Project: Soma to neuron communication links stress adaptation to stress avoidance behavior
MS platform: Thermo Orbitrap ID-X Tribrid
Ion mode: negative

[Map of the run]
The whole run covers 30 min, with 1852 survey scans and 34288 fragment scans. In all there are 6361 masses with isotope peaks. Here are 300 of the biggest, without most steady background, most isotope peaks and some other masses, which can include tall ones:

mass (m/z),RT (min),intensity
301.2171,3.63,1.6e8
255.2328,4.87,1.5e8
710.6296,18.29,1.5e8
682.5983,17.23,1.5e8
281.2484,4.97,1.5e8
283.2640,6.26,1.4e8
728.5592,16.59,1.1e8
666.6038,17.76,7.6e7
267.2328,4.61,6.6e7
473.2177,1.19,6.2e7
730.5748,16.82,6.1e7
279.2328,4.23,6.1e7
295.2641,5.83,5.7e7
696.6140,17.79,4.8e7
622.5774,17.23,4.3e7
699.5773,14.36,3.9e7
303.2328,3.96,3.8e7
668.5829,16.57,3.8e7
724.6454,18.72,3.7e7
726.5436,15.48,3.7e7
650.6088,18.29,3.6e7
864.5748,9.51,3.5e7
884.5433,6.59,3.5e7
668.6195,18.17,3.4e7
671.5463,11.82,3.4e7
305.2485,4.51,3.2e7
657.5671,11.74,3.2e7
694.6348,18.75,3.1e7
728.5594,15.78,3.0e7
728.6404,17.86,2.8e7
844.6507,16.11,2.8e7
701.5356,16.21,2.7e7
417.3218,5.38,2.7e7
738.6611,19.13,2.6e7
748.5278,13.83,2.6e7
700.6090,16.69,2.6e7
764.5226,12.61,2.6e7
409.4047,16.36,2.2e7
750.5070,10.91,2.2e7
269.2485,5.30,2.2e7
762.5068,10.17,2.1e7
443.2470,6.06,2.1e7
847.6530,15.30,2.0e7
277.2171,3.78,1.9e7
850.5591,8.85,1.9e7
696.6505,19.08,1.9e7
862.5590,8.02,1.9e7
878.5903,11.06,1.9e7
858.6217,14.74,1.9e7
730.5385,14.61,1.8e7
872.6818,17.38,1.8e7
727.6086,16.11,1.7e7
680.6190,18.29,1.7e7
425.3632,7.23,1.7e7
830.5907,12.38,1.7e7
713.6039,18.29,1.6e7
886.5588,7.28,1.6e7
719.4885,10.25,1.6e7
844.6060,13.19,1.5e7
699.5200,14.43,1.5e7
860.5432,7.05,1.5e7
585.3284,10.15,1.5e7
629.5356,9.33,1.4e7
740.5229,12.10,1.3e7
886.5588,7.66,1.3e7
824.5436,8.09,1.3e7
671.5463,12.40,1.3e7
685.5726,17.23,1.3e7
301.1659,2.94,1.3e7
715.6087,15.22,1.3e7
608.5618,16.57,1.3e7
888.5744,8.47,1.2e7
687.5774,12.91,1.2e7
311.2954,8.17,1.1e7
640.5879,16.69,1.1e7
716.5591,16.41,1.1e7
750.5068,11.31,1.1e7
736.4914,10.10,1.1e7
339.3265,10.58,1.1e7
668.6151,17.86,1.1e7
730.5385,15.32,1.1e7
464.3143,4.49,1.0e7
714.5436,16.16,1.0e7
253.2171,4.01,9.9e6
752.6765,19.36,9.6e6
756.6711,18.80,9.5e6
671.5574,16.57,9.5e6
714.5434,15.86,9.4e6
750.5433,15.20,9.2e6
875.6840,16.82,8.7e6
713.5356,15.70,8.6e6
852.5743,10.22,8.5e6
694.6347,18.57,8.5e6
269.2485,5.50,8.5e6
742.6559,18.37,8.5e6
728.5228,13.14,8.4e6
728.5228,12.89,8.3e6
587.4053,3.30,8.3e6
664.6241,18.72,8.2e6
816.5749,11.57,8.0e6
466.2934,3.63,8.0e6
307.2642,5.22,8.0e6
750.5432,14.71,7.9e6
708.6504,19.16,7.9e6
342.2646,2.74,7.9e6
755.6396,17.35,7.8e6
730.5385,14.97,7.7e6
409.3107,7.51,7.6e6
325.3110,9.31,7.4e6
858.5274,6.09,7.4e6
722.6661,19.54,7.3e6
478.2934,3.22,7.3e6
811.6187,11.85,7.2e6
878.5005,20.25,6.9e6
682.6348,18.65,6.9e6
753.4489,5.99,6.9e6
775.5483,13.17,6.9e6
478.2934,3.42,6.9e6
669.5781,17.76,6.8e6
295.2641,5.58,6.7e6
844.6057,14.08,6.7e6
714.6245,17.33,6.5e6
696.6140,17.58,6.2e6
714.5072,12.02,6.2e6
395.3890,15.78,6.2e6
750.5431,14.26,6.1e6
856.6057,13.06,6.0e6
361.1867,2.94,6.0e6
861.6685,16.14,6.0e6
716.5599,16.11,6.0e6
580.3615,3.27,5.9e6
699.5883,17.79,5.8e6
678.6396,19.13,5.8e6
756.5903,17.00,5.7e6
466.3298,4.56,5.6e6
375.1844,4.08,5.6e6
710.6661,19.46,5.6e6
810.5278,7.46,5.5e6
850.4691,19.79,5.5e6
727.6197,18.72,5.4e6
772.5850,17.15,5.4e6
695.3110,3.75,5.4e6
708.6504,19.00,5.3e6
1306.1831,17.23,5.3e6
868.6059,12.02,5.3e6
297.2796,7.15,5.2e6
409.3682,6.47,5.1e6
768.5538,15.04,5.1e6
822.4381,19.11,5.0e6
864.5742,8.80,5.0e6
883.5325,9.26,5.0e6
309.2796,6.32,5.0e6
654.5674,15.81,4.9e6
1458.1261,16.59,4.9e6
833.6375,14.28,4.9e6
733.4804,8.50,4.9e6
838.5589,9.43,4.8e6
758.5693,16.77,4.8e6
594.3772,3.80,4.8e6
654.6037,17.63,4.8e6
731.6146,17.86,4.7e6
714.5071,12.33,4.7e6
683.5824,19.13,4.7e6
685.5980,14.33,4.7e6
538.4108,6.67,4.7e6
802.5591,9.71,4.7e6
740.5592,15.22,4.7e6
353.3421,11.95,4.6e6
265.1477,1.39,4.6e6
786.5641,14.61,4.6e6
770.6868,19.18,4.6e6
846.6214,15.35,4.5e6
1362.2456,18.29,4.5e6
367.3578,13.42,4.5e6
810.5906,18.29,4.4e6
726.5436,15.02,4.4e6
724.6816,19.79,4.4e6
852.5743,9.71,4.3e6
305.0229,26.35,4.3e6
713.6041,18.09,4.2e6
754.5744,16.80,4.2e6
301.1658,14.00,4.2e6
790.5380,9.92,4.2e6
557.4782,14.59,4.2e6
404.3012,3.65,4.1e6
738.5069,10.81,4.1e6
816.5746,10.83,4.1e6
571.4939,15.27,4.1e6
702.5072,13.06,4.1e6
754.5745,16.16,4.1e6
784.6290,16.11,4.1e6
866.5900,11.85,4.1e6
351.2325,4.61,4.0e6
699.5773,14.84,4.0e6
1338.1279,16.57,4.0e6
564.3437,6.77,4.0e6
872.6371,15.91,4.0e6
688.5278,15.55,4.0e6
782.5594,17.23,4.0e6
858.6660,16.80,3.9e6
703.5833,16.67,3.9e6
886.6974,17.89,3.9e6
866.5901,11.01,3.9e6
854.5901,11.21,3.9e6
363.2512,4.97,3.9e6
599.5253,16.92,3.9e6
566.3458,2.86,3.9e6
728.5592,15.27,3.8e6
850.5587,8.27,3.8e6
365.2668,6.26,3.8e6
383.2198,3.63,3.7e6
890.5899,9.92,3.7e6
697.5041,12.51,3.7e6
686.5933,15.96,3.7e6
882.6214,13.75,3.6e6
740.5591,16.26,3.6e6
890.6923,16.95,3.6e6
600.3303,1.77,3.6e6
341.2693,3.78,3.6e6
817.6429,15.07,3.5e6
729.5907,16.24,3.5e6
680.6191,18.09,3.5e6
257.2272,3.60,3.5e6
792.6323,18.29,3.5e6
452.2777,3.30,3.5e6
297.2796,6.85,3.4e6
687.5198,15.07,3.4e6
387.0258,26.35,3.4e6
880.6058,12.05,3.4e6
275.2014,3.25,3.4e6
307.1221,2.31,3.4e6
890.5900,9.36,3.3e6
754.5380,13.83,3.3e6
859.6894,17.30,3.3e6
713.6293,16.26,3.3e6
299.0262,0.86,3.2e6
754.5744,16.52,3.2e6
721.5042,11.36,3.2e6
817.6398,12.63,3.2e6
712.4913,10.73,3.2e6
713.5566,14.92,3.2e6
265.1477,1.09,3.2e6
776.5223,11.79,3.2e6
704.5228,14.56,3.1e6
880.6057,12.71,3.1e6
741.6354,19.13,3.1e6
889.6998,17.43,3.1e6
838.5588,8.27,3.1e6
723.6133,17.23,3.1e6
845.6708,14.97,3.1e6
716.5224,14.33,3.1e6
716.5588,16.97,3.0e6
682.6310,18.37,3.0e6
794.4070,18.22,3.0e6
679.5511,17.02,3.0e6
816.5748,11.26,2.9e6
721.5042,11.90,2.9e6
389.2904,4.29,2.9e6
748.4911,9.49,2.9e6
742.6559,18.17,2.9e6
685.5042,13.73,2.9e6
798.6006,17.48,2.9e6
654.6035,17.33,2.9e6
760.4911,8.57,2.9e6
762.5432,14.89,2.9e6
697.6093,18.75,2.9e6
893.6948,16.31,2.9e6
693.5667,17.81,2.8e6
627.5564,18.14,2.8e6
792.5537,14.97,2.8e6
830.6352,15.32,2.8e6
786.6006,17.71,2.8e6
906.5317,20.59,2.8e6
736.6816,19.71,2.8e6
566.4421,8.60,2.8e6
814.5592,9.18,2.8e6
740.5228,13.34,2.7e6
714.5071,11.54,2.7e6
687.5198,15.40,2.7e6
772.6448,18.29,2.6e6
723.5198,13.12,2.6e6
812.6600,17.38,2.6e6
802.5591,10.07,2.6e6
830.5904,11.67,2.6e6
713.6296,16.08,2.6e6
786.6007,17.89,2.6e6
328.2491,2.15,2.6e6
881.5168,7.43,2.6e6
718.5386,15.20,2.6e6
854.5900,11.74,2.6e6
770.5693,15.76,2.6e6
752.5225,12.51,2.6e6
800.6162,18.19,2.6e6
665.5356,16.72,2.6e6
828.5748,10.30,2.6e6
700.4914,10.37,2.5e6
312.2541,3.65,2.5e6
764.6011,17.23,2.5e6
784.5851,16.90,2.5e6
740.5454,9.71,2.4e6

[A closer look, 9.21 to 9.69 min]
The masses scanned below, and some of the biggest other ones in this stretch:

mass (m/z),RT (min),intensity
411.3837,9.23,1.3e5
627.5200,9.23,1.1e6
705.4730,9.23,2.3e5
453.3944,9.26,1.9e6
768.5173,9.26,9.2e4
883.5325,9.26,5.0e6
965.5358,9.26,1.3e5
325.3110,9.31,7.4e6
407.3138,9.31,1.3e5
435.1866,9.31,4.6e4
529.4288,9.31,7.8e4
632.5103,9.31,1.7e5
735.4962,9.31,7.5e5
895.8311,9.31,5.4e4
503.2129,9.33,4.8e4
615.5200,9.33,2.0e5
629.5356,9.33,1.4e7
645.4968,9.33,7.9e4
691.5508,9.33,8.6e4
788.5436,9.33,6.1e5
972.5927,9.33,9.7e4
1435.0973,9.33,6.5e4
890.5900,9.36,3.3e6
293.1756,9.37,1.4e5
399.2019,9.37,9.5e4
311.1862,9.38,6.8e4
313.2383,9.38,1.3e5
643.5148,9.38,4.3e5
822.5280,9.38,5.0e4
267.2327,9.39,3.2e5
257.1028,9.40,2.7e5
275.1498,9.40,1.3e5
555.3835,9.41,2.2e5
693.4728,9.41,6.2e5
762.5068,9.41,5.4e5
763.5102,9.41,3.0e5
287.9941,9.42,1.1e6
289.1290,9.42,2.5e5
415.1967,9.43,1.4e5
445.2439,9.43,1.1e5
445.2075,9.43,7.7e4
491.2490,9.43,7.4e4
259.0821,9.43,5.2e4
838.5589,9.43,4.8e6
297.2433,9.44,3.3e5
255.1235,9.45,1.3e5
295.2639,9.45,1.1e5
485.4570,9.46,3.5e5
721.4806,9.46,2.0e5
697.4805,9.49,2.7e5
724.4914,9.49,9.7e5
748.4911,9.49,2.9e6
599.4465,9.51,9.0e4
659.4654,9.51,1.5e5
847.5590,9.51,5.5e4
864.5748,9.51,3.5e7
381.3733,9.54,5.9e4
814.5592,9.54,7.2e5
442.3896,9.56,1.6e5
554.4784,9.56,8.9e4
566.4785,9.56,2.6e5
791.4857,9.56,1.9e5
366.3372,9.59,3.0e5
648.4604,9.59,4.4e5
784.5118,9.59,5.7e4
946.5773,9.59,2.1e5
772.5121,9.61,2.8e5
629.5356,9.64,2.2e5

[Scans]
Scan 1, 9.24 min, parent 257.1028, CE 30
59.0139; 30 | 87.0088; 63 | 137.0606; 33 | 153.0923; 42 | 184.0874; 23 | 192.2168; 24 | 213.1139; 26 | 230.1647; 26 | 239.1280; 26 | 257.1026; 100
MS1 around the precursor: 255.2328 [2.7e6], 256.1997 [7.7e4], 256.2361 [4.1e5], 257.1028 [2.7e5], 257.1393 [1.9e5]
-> Composition C12H17O6-; not identified further. (p = 0.99)

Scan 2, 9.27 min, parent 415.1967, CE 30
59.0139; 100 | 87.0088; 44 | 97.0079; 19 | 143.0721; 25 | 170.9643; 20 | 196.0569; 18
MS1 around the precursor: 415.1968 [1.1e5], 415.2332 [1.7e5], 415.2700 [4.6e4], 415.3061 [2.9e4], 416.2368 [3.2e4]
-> Best ion formula, uncertain: C20H31O9-. (p = 0.71) The spectrum may be mixed.

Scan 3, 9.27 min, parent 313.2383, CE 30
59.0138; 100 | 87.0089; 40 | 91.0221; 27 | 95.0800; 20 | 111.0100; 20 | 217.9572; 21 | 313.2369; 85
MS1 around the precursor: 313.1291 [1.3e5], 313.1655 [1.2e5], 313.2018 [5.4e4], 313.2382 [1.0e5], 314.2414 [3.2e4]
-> Best ion formula, uncertain: C18H33O4-. (p = 0.57) The spectrum may be mixed.

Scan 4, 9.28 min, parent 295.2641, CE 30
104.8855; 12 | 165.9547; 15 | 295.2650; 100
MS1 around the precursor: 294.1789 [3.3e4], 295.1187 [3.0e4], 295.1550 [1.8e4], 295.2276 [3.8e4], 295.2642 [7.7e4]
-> Best ion formula, uncertain: C19H35O2-. A better scan would help confirm this. The spectrum may be mixed.

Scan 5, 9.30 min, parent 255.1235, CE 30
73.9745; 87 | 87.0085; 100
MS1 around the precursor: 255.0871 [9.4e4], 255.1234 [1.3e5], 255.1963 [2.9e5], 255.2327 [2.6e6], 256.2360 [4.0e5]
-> Composition C13H19O5-; not identified further. A better scan would help confirm this. (p = 0.97) The spectrum may be mixed.

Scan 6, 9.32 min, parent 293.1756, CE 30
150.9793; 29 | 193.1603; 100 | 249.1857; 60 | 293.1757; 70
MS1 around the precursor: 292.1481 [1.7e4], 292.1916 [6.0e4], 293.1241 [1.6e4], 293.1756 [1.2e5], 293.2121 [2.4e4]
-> Mass differences fit CO2 to 249.1857. Ion C17H25O4-, likely [M-H]- of C17H26O4; structure open. (p = 0.82)

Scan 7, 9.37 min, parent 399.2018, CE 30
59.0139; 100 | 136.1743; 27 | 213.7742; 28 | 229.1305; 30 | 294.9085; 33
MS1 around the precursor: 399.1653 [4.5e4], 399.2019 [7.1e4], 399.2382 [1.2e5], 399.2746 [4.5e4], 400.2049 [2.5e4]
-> Best ion formula, uncertain: C20H31O8-. The spectrum may be mixed.

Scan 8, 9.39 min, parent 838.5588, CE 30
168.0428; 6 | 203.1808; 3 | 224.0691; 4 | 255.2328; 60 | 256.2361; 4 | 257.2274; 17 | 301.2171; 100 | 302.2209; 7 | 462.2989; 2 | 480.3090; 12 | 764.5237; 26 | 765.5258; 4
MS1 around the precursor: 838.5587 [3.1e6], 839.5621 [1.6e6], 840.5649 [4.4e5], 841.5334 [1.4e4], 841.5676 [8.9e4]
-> Lipid: PC 16:0_20:5 (C44H78NO8P, [M+CH3COO]-).

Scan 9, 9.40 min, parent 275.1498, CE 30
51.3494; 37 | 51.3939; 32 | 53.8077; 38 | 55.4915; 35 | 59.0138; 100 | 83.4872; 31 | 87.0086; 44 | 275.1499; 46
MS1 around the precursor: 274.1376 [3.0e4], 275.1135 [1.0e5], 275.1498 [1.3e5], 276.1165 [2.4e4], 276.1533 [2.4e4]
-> Best ion formula, uncertain: C13H23O6-.

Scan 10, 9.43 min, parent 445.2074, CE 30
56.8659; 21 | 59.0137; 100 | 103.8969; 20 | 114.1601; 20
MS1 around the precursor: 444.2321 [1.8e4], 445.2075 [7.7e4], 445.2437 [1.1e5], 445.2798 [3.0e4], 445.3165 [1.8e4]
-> Best ion formula, uncertain: C21H33O10-. A better scan would help confirm this. (p = 0.85) The spectrum may be mixed.

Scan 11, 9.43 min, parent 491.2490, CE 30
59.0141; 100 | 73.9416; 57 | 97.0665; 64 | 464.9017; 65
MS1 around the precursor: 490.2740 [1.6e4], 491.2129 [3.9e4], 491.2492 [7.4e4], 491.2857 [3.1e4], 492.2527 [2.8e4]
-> Composition C23H39O11-; not identified further. This ion alone may not settle the call. (p = 0.91)

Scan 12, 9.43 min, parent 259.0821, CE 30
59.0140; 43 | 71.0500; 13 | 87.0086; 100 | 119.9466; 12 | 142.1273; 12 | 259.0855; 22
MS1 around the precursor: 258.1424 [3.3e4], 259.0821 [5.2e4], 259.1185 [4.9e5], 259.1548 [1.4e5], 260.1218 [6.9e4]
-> Ion C11H15O7-, likely [M-H]- of C11H16O7; structure open. (p = 0.71) The spectrum may be mixed.
Ranked candidates for C11H16O7 [M-H]-: CC(=O)OC1C(C)OC(O)(C(C)=O)C1(O)C(C)=O (18%); CC(=O)C1(O)OC(C)C(O)(C(C)=O)C1(O)C(C)=O (9%); CCCCC(=O)OCC(O)C1OC(=O)C(O)=C1O (5%); none of these (68%)

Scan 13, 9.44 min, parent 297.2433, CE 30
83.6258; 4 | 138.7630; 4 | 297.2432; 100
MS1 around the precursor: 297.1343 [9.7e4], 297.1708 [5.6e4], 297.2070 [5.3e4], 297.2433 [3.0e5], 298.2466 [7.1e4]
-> Composition C18H33O3-; not identified further. A better scan would help confirm this.

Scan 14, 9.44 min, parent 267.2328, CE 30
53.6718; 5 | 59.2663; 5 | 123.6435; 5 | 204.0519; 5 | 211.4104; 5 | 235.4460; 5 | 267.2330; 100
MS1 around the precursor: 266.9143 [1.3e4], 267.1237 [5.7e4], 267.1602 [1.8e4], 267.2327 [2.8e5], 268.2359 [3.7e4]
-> Composition C17H31O2-; not identified further. Possibly formed in the source.

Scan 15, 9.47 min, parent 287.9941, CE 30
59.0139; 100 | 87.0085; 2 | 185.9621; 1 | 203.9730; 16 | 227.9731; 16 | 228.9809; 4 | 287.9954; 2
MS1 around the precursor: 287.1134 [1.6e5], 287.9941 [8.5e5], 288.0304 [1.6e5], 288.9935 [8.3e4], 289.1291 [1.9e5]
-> Mass differences fit C2H4O2 to 227.9731. Ranked ion formulas (unconfirmed): C8H8N3O5P2-, score 0.64; C6H11NO8PS-, score 0.15. The first would be C8H9N3O5P2 as [M-H]-. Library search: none.

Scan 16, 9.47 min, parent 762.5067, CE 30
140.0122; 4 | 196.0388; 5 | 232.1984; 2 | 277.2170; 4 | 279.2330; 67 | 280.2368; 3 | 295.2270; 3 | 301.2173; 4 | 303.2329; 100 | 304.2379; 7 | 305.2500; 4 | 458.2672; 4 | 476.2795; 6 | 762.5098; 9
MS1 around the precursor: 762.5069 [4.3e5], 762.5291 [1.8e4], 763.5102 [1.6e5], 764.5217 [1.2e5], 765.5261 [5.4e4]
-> The fragments point to phosphatidylethanolamine: PE 18:2_20:4, C43H74NO8P, [M-H]-.

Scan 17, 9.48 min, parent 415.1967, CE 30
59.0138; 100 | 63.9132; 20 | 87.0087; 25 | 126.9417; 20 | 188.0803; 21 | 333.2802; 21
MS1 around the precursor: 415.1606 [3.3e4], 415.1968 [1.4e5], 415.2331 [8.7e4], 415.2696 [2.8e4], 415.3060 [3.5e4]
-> Composition C20H31O9-; not identified further. A better scan would help confirm this. (p = 0.95) The spectrum may be mixed.

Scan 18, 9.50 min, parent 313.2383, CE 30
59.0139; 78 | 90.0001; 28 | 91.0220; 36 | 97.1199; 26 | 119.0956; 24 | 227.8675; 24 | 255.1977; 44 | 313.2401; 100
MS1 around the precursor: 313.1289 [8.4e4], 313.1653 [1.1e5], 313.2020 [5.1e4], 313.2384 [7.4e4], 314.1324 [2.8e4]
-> Best ion formula, uncertain: C18H33O4-. The spectrum may be mixed.

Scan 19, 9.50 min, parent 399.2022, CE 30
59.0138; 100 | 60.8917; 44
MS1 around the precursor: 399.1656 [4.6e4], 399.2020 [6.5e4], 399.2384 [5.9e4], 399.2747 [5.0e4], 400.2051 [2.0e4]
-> Composition C20H31O8-; not identified further. A better scan would help confirm this. (p = 0.94) The spectrum may be mixed.

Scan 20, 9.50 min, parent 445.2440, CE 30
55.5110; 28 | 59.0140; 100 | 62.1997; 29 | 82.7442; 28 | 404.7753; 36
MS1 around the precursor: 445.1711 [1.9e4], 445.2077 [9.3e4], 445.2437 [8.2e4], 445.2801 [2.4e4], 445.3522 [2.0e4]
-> Composition C22H37O9-; not identified further. A better scan would help confirm this. Some main peaks are unassigned, so the spectrum may be mixed. The spectrum may be mixed.

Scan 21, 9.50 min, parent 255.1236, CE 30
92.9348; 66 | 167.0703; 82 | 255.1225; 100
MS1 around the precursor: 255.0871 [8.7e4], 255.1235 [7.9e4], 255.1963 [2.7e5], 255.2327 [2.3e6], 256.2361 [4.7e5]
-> Best ion formula, uncertain: C13H19O5-. A better scan would help confirm this. The spectrum may be mixed.

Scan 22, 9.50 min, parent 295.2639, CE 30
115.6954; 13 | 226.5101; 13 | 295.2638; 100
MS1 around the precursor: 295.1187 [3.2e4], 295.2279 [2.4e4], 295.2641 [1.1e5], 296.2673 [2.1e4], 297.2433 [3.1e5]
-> Composition C19H35O2-; not identified further. A better scan would help confirm this.

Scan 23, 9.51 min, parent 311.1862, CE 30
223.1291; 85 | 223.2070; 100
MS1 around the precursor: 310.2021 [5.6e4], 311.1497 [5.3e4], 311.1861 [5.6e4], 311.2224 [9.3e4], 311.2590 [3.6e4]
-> Ion C17H27O5-, likely [M-H]- of C17H28O5; structure open. A better scan would help confirm this. (p = 0.82) The spectrum may be mixed.
Ranked candidates for C17H28O5 [M-H]-: COC(C)(C)CCCC(C)CC=C(C(=O)O)C(C)=CC(=O)O (39%); none of these (61%)

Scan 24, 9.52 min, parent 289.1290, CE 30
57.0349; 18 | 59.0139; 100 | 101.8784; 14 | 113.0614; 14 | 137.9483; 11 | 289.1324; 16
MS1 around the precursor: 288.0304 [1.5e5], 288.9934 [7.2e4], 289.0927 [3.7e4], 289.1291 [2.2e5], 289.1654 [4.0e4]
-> Best ion formula, uncertain: C13H21O7-. (p = 0.82)

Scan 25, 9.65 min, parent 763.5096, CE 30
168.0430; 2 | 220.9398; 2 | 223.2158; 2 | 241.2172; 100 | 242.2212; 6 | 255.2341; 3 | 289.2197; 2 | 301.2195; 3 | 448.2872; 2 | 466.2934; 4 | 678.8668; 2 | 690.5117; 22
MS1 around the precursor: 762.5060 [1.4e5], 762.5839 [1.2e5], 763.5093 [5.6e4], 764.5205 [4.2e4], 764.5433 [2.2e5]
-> Likely the lipid PE 38:6 (C43H74NO8P, [M-H]-). The selected precursor is its M+1 isotope peak. (p = 0.73)

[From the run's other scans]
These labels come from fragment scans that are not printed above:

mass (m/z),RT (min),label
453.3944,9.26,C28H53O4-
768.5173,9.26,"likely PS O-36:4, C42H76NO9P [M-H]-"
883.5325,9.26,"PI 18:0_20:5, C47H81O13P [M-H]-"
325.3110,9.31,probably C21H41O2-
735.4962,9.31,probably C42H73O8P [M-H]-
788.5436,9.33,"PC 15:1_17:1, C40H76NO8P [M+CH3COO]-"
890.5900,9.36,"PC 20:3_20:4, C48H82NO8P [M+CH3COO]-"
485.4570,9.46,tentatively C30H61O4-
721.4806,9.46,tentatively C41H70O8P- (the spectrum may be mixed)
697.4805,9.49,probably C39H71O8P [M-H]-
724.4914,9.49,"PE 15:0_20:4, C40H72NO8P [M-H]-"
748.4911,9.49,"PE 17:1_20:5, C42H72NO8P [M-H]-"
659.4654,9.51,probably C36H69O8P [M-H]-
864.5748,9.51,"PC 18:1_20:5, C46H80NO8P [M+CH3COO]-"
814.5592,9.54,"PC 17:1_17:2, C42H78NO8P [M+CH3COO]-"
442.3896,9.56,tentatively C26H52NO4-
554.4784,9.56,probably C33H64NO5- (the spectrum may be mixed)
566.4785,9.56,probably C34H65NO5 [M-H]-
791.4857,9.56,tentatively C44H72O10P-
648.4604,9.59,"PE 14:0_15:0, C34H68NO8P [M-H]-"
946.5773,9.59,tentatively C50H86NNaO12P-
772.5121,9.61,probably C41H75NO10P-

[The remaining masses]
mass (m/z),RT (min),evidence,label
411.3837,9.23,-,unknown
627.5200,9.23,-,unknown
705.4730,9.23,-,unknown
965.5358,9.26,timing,probably [M-H+CH3COONa]- of the molecule that gives 883.5325 (PI 18:0_20:5)
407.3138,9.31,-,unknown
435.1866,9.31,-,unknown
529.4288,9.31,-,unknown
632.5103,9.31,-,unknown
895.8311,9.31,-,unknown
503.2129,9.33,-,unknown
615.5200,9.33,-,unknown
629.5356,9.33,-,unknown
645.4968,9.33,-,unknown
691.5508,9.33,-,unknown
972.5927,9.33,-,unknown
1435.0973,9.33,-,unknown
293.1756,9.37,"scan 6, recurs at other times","probably C17H26O4 [M-H]- (perhaps background, or a peak's tail)"
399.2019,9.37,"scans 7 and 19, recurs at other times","tentatively C20H31O8- (the spectrum may be mixed) (perhaps background, or a peak's tail)"
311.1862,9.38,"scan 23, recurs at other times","probably C17H28O5 [M-H]- (the spectrum may be mixed) (perhaps background, or a peak's tail)"
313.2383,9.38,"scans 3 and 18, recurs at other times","tentatively C18H33O4- (the spectrum may be mixed) (perhaps background, or a peak's tail)"
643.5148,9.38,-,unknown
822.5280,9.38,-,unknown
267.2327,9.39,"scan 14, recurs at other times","probably C17H31O2- (perhaps background, or a peak's tail)"
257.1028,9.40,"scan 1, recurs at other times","C12H17O6- (perhaps background, or a peak's tail)"
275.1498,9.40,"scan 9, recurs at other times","tentatively C13H23O6- (perhaps background, or a peak's tail)"
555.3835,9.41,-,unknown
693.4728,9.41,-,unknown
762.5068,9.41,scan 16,"PE 18:2_20:4, C43H74NO8P [M-H]-"
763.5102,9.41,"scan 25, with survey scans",probably an isotope peak of 762.5068
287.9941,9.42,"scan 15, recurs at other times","unknown (perhaps background, or a peak's tail)"
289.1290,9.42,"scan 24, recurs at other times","tentatively C13H21O7- (perhaps background, or a peak's tail)"
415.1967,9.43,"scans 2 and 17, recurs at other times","tentatively C20H31O9- (the spectrum may be mixed) (perhaps background, or a peak's tail)"
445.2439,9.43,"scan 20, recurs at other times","probably C22H37O9- (the spectrum may be mixed) (perhaps background, or a peak's tail)"
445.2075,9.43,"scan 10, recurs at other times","tentatively C21H33O10- (the spectrum may be mixed) (perhaps background, or a peak's tail)"
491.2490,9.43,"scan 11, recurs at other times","probably C23H39O11- (perhaps background, or a peak's tail)"
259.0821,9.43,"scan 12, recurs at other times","probably C11H16O7 [M-H]- (the spectrum may be mixed) (perhaps background, or a peak's tail)"
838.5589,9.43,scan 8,"PC 16:0_20:5, C44H78NO8P [M+CH3COO]-"
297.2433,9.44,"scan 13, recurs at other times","probably C18H33O3- (perhaps background, or a peak's tail)"
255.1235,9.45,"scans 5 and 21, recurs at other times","probably C13H19O5- (the spectrum may be mixed) (perhaps background, or a peak's tail)"
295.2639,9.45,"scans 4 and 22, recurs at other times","tentatively C19H35O2- (the spectrum may be mixed) (perhaps background, or a peak's tail)"
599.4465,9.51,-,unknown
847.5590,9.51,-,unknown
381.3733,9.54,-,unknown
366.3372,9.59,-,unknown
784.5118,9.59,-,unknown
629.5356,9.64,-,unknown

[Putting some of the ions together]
- At 9.26 min, 2 masses probably come from one molecule, PI 18:0_20:5 (C47H81O13P): 883.5325 [M-H]- and 965.5358 [M-H+CH3COONa]-.